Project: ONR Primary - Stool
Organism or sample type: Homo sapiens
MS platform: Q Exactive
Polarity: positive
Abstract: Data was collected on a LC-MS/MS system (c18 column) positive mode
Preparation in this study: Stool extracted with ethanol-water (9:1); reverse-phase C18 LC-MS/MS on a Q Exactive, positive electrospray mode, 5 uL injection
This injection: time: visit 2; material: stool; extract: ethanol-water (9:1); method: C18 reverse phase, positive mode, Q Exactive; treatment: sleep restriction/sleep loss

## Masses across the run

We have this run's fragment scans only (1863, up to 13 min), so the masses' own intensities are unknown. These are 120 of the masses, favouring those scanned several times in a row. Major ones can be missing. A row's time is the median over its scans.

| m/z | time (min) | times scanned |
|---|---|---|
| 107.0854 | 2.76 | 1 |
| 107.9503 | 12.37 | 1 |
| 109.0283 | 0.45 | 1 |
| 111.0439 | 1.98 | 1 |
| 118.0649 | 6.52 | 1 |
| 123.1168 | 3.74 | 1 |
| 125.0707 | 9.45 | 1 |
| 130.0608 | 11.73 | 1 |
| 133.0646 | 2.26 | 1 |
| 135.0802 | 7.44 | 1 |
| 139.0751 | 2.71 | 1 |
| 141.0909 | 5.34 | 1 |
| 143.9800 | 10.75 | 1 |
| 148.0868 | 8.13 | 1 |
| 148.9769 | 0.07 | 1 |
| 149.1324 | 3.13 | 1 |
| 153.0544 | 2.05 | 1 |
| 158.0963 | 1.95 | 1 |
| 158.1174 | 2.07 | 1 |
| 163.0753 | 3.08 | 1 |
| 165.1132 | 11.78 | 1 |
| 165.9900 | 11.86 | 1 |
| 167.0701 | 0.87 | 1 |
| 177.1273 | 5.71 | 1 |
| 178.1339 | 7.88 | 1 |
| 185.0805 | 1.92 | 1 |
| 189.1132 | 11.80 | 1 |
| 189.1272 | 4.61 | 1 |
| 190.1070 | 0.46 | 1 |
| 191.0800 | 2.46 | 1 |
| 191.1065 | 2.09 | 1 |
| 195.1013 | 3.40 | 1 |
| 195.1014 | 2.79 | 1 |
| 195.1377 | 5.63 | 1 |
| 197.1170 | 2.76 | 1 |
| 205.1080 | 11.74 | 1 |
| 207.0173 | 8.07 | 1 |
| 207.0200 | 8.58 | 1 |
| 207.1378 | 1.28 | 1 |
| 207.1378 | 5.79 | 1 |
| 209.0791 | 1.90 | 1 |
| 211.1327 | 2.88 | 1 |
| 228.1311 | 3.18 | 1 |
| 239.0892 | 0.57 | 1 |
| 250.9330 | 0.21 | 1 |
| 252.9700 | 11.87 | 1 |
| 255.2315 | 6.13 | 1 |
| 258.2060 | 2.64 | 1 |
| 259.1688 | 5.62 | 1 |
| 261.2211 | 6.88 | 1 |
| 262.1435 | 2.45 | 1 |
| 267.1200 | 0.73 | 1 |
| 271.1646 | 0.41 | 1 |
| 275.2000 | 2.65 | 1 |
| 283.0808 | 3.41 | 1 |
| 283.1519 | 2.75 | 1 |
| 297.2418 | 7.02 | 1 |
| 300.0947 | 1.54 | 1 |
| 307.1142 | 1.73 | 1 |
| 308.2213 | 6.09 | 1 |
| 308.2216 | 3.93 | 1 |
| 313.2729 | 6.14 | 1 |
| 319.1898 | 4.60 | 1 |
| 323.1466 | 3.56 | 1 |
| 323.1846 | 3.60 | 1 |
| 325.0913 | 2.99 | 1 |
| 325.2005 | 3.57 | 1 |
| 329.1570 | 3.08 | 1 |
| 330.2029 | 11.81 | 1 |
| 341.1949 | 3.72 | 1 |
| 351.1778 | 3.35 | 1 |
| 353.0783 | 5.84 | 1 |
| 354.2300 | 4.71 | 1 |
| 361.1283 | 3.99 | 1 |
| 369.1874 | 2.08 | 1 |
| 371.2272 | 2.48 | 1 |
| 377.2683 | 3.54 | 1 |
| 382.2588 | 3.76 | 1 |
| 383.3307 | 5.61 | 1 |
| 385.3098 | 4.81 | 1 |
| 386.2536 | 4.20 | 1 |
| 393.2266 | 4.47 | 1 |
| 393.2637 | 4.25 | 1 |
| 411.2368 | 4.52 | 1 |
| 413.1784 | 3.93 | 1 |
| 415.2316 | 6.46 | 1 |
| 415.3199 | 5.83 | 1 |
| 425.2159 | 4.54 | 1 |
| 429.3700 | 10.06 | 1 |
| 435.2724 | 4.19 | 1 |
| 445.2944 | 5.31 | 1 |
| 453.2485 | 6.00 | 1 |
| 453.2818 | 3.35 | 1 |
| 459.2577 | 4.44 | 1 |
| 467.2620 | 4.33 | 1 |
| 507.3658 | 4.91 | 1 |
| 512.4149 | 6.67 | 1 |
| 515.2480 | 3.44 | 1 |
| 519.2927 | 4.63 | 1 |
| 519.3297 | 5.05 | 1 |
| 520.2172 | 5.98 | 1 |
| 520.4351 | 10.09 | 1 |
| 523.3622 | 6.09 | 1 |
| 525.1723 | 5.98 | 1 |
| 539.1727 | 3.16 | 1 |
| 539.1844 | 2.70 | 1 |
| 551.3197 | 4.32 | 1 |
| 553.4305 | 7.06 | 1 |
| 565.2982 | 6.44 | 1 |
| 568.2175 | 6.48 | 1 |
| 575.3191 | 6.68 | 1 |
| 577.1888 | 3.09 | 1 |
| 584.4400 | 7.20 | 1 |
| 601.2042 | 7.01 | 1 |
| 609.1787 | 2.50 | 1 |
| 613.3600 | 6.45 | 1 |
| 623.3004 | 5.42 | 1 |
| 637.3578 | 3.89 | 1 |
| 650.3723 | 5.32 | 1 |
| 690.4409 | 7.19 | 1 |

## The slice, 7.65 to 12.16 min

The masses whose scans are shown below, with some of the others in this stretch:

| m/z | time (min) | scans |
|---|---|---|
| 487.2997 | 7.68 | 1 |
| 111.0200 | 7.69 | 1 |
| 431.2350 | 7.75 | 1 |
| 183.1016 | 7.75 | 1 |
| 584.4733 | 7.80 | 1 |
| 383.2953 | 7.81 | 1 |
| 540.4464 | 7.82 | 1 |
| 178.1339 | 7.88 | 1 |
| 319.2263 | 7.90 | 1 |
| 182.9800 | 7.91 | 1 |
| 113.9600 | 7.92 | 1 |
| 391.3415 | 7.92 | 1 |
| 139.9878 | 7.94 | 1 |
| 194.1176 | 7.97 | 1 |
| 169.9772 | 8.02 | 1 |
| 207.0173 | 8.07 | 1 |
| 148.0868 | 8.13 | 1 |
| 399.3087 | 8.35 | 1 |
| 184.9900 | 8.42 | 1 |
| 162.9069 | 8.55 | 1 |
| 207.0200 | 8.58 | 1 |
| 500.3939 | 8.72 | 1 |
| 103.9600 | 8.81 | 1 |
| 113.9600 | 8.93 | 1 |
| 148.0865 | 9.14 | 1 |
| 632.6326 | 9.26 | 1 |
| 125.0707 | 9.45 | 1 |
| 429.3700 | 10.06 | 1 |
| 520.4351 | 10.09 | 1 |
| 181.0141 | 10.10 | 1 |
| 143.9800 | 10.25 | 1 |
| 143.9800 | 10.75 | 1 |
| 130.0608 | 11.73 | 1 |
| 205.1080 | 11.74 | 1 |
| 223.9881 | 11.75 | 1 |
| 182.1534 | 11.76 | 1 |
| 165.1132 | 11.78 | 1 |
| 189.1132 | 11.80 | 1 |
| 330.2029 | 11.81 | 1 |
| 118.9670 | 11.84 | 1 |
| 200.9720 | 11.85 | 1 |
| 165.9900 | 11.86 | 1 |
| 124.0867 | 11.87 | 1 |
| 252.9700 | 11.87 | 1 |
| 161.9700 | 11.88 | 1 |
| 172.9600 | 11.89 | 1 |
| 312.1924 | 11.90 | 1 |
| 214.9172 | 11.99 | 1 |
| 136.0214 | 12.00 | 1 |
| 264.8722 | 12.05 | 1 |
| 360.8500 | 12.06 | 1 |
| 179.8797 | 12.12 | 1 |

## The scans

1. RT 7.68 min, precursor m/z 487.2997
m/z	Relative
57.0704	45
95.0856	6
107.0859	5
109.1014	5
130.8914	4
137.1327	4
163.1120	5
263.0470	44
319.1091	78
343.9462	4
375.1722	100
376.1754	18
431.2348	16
Small ions: 163.1120 C11H15O+, 107.0859 C8H11+, 95.0856 C7H11+, 57.0704 C4H9+.

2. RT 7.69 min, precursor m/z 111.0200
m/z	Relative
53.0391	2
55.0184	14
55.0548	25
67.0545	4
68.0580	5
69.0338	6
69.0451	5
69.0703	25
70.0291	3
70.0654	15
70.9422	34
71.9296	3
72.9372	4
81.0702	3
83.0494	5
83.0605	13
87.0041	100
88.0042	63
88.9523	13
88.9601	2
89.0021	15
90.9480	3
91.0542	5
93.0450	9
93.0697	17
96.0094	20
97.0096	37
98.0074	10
Small ions: 55.0184 C3H3O+.

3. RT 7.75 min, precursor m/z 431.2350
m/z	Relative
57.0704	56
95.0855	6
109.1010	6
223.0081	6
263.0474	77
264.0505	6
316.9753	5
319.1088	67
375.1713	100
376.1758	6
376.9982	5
C25H36O4P+; most likely C25H35O4P as [M+H]+. No structure assigned. Estimated probability 0.72.
Assigned peaks:
m/z 375.1713 C21H28O4P+ loss of C4H8
m/z 319.1088 C17H20O4P+
m/z 263.0474 C13H12O4P+
m/z 109.1010 C8H13+
m/z 95.0855 C7H11+
m/z 57.0704 C4H9+

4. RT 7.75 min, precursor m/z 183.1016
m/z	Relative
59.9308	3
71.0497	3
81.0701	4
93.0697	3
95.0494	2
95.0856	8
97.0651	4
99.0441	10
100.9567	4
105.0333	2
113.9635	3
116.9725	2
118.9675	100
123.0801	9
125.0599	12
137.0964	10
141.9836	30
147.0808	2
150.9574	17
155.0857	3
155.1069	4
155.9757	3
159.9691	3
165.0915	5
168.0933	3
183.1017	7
The ion is C10H15O3+. Some main peaks are unassigned, so the spectrum may be mixed.

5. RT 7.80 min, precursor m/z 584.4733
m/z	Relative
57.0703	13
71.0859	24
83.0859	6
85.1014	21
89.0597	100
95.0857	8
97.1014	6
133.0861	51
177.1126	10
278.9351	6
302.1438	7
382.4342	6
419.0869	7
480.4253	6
Tentatively CCCCCCCCCCCCCCOCCOCCOCCOCCOCCOCCOCCOCCO or a related isomer (C30H62O9, [M+NH4]+). Estimated probability 0.59.
Assigned peaks:
m/z 302.1438 C10H24NO9+
m/z 177.1126 C8H17O4+
m/z 97.1014 C7H13+
m/z 95.0857 C7H11+
m/z 89.0597 C4H9O2+
m/z 85.1014 C6H13+
m/z 83.0859 C6H11+
m/z 71.0859 C5H11+
m/z 57.0703 C4H9+

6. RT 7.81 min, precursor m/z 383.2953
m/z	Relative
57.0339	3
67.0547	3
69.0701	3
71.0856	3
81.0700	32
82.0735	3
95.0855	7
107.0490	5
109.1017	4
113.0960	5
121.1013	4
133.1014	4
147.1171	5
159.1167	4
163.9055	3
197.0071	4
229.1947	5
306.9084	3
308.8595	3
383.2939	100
Ion formula probably C26H39O2+. A better scan would help confirm this. Estimated probability 0.72.
Candidates, with the chance of each:
Maxacalcitol, C=C1C(=CC=C2CCCC3(C)C2CCC3C(C)OCCC(C)(C)O)CC(O)CC1O as [M+H-2H2O]+ 0.18
Inecalcitol, CC(CC#CC(C)(C)O)C1CCC2C(=CC=C3CC(O)CC(O)C3)CCCC21C as [M+H-H2O]+ 0.04
not listed 0.78
Assigned peaks:
m/z 383.2939 precursor
m/z 229.1947 C17H25+
m/z 159.1167 C12H15+
m/z 147.1171 C11H15+
m/z 113.0960 C7H13O+
m/z 109.1017 C8H13+
m/z 107.0490 C7H7O+
m/z 95.0855 C7H11+
m/z 81.0700 C6H9+
m/z 71.0856 C5H11+
m/z 69.0701 C5H9+
m/z 67.0547 C5H7+
m/z 57.0339 C3H5O+

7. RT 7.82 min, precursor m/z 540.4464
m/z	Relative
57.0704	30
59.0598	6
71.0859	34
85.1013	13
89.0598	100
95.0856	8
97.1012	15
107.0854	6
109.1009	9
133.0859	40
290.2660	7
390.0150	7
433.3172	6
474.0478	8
Tentatively CCCCCCCCCCCCCCOCCOCCOCCOCCOCCOCCOCCO or a related isomer (C28H58O8, [M+NH4]+). Estimated probability 0.58.
Assigned peaks:
m/z 109.1009 C8H13+
m/z 107.0854 C8H11+
m/z 97.1012 C7H13+
m/z 95.0856 C7H11+
m/z 85.1013 C6H13+
m/z 71.0859 C5H11+
m/z 57.0704 C4H9+

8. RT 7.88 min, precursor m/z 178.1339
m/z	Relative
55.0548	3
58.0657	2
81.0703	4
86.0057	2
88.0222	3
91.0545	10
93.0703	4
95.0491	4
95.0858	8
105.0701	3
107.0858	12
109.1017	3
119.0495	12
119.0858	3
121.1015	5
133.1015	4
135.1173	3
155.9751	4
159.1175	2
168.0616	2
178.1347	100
C10H16N3+; most likely C10H15N3 as [M+H]+. No structure assigned. A better scan would help confirm this. Estimated probability 0.71.
Candidates for C10H15N3 [M+H]+, with the chance of each:
Bethanidine, CN=C(NC)NCc1ccccc1 0.18
2-azidoadamantane, [N-]=[N+]=NC1C2CC3CC(C2)CC1C3 0.04
not listed 0.78
Assigned peaks:
m/z 178.1347 precursor
m/z 119.0858 C9H11+ loss of CH5N3
m/z 109.1017 C8H13+ loss of C2H3N3
m/z 107.0858 C8H11+ loss of C2H5N3
m/z 105.0701 C8H9+ loss of C2H7N3
m/z 95.0858 C7H11+ loss of C3H5N3
m/z 93.0703 C7H9+ loss of C3H7N3
m/z 91.0545 C7H7+ loss of C3H9N3
m/z 81.0703 C6H9+ loss of C4H7N3
m/z 58.0657 C3H8N+
m/z 55.0548 C4H7+

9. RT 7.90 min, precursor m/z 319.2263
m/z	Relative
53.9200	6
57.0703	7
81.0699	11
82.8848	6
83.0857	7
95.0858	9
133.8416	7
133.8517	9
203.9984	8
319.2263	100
The ion is C20H31O3+.

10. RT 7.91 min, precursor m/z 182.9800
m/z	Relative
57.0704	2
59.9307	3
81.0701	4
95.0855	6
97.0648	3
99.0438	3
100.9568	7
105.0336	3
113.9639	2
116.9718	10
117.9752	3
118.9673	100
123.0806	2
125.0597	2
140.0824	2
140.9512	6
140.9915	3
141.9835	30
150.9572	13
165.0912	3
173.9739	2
Reads as inorganic or metal-containing ion. Estimated probability 0.80.

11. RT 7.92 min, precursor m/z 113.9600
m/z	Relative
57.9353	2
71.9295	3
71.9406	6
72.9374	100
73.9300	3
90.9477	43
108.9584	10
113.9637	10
Reads as inorganic or metal-containing ion. Estimated probability 0.80.

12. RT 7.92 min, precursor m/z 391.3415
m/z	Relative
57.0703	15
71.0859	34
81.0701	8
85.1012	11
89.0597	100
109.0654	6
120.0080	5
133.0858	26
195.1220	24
Tentatively 2-[2-[2-(2-tetradecoxyethoxy)ethoxy]ethoxy]ethanol, CCCCCCCCCCCCCCOCCOCCOCCOCCO or a related isomer (C22H46O5, [M+H]+). Estimated probability 0.64.
Assigned peaks:
m/z 195.1220 C8H19O5+
m/z 109.0654 C7H9O+
m/z 85.1012 C6H13+
m/z 81.0701 C6H9+
m/z 71.0859 C5H11+
m/z 57.0703 C4H9+

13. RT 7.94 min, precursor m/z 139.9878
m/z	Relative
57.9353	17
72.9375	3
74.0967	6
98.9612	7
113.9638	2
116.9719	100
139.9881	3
Likely nickel adduct ion: NiC4H6N2+. Estimated probability 0.60.

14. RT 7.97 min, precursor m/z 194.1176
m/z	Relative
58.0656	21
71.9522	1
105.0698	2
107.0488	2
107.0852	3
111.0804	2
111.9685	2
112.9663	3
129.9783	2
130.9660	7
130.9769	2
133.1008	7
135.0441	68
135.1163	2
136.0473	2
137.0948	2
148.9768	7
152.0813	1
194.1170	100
C11H16NO2+; most likely C11H16NO2 as [M]+. No structure assigned. Estimated probability 0.85.
Candidates for C11H16NO2 [M]+, with the chance of each:
(4-carboxyphenyl)methyl-trimethylazanium, C[N+](C)(C)Cc1ccc(C(=O)O)cc1 0.52
(3-carboxyphenyl)methyl-trimethylazanium, C[N+](C)(C)Cc1cccc(C(=O)O)c1 0.06
not listed 0.42
Assigned peaks:
m/z 194.1170 precursor
m/z 135.0441 C8H7O2+ loss of C3H9N
m/z 58.0656 C3H8N+

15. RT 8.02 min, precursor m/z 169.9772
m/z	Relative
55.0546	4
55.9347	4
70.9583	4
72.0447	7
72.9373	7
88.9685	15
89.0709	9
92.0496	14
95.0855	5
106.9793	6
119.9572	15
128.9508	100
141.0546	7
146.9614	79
Reads as inorganic or metal-containing ion. Estimated probability 0.80.

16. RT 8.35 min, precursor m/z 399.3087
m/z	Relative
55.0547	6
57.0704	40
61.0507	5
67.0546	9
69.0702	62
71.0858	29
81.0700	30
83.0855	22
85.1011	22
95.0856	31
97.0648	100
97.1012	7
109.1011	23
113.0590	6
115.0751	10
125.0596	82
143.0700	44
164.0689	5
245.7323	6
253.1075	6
Ion formula probably C23H43O5+. Estimated probability 0.74.
Assigned peaks:
m/z 143.0700 C7H11O3+
m/z 125.0596 C7H9O2+
m/z 115.0751 C6H11O2+
m/z 113.0590 C6H9O2+
m/z 109.1011 C8H13+
m/z 97.1012 C7H13+
m/z 97.0648 C6H9O+
m/z 95.0856 C7H11+
m/z 85.1011 C6H13+
m/z 83.0855 C6H11+
m/z 81.0700 C6H9+
m/z 71.0858 C5H11+
m/z 69.0702 C5H9+
m/z 67.0546 C5H7+
m/z 57.0704 C4H9+
m/z 55.0547 C4H7+

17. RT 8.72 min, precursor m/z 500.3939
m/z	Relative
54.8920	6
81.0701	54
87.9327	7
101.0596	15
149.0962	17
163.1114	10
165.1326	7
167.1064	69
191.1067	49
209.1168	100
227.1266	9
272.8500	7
Ranked ion formulas (unconfirmed): C28H54NO6+, score 0.88. If C28H54NO6+: assigned product ions: 209.1168 C12H17O3+, 191.1067 C12H15O2+, 167.1064 C10H15O2+, 163.1114 C11H15O+, 149.0962 C10H13O+, 101.0596 C5H9O2+, 81.0701 C6H9+.

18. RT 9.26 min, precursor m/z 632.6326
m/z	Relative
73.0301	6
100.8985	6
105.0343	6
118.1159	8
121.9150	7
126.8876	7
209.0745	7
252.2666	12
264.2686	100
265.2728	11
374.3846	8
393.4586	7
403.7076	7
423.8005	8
ceramide; Cer 18:1;O2/24:0; C42H83NO3; [M+H-H2O]+.
Assigned peaks:
m/z 264.2686 C18H34N+
m/z 105.0343 C7H5O+

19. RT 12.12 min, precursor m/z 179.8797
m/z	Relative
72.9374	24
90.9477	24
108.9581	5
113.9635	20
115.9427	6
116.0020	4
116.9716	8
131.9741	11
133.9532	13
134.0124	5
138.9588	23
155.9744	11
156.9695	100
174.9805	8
Reads as inorganic or metal-containing ion. Estimated probability 0.80.

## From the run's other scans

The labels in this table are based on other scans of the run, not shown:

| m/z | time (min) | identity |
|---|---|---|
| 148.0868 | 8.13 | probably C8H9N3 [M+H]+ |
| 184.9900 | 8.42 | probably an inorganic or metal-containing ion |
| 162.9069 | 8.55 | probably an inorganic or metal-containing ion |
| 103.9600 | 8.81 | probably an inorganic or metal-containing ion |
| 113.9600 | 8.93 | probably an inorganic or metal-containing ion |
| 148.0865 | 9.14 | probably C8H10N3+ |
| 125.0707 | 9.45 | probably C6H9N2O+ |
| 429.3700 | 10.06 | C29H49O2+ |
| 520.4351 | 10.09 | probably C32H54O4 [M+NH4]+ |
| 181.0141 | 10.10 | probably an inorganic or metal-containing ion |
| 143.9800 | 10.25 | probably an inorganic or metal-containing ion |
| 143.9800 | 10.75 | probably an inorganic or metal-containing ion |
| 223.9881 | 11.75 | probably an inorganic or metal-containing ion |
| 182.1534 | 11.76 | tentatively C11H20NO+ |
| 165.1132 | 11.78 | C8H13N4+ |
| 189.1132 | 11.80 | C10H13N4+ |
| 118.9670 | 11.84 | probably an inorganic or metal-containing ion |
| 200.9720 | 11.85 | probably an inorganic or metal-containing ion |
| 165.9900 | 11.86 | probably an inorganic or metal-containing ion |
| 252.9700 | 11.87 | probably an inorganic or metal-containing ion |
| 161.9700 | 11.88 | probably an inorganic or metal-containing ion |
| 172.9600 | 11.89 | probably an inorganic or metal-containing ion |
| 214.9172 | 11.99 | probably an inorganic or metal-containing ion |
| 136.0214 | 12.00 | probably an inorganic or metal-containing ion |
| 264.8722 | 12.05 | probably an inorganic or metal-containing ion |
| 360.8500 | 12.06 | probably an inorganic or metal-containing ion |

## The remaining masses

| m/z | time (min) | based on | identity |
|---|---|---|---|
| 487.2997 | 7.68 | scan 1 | unlabelled |
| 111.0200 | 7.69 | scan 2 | unlabelled |
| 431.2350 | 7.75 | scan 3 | probably C25H35O4P [M+H]+ |
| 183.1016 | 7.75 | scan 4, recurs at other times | probably C10H15O3+ (the spectrum may be mixed) (perhaps background, or a peak's tail) |
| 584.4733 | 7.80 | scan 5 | tentatively CCCCCCCCCCCCCCOCCOCCOCCOCCOCCOCCOCCOCCO or an isomer, C30H62O9 [M+NH4]+, usually a lab contaminant |
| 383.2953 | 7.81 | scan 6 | tentatively C26H39O2+ |
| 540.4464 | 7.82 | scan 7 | tentatively CCCCCCCCCCCCCCOCCOCCOCCOCCOCCOCCOCCO or an isomer, C28H58O8 [M+NH4]+, usually a lab contaminant |
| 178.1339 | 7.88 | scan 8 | probably C10H15N3 [M+H]+ |
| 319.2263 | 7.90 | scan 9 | probably C20H31O3+ |
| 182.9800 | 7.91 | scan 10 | probably an inorganic or metal-containing ion |
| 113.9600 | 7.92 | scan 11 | probably an inorganic or metal-containing ion |
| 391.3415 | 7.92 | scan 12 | tentatively 2-[2-[2-(2-tetradecoxyethoxy)ethoxy]ethoxy]ethanol or an isomer, C22H46O5 [M+H]+, usually a lab contaminant |
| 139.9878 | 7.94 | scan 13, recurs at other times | probably a nickel adduct ion (perhaps background, or a peak's tail) |
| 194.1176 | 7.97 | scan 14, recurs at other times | probably C11H16NO2 [M]+ (perhaps background, or a peak's tail) |
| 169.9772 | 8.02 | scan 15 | probably an inorganic or metal-containing ion |
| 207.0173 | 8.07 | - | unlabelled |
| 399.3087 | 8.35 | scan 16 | tentatively C23H43O5+ |
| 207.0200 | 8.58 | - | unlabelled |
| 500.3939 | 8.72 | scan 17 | unlabelled |
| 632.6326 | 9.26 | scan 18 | Cer 18:1;O2/24:0, C42H83NO3 [M+H-H2O]+ |
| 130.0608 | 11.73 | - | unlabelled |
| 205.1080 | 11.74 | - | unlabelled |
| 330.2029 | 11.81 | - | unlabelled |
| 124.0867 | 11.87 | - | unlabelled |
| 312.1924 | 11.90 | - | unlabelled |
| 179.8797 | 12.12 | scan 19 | probably an inorganic or metal-containing ion |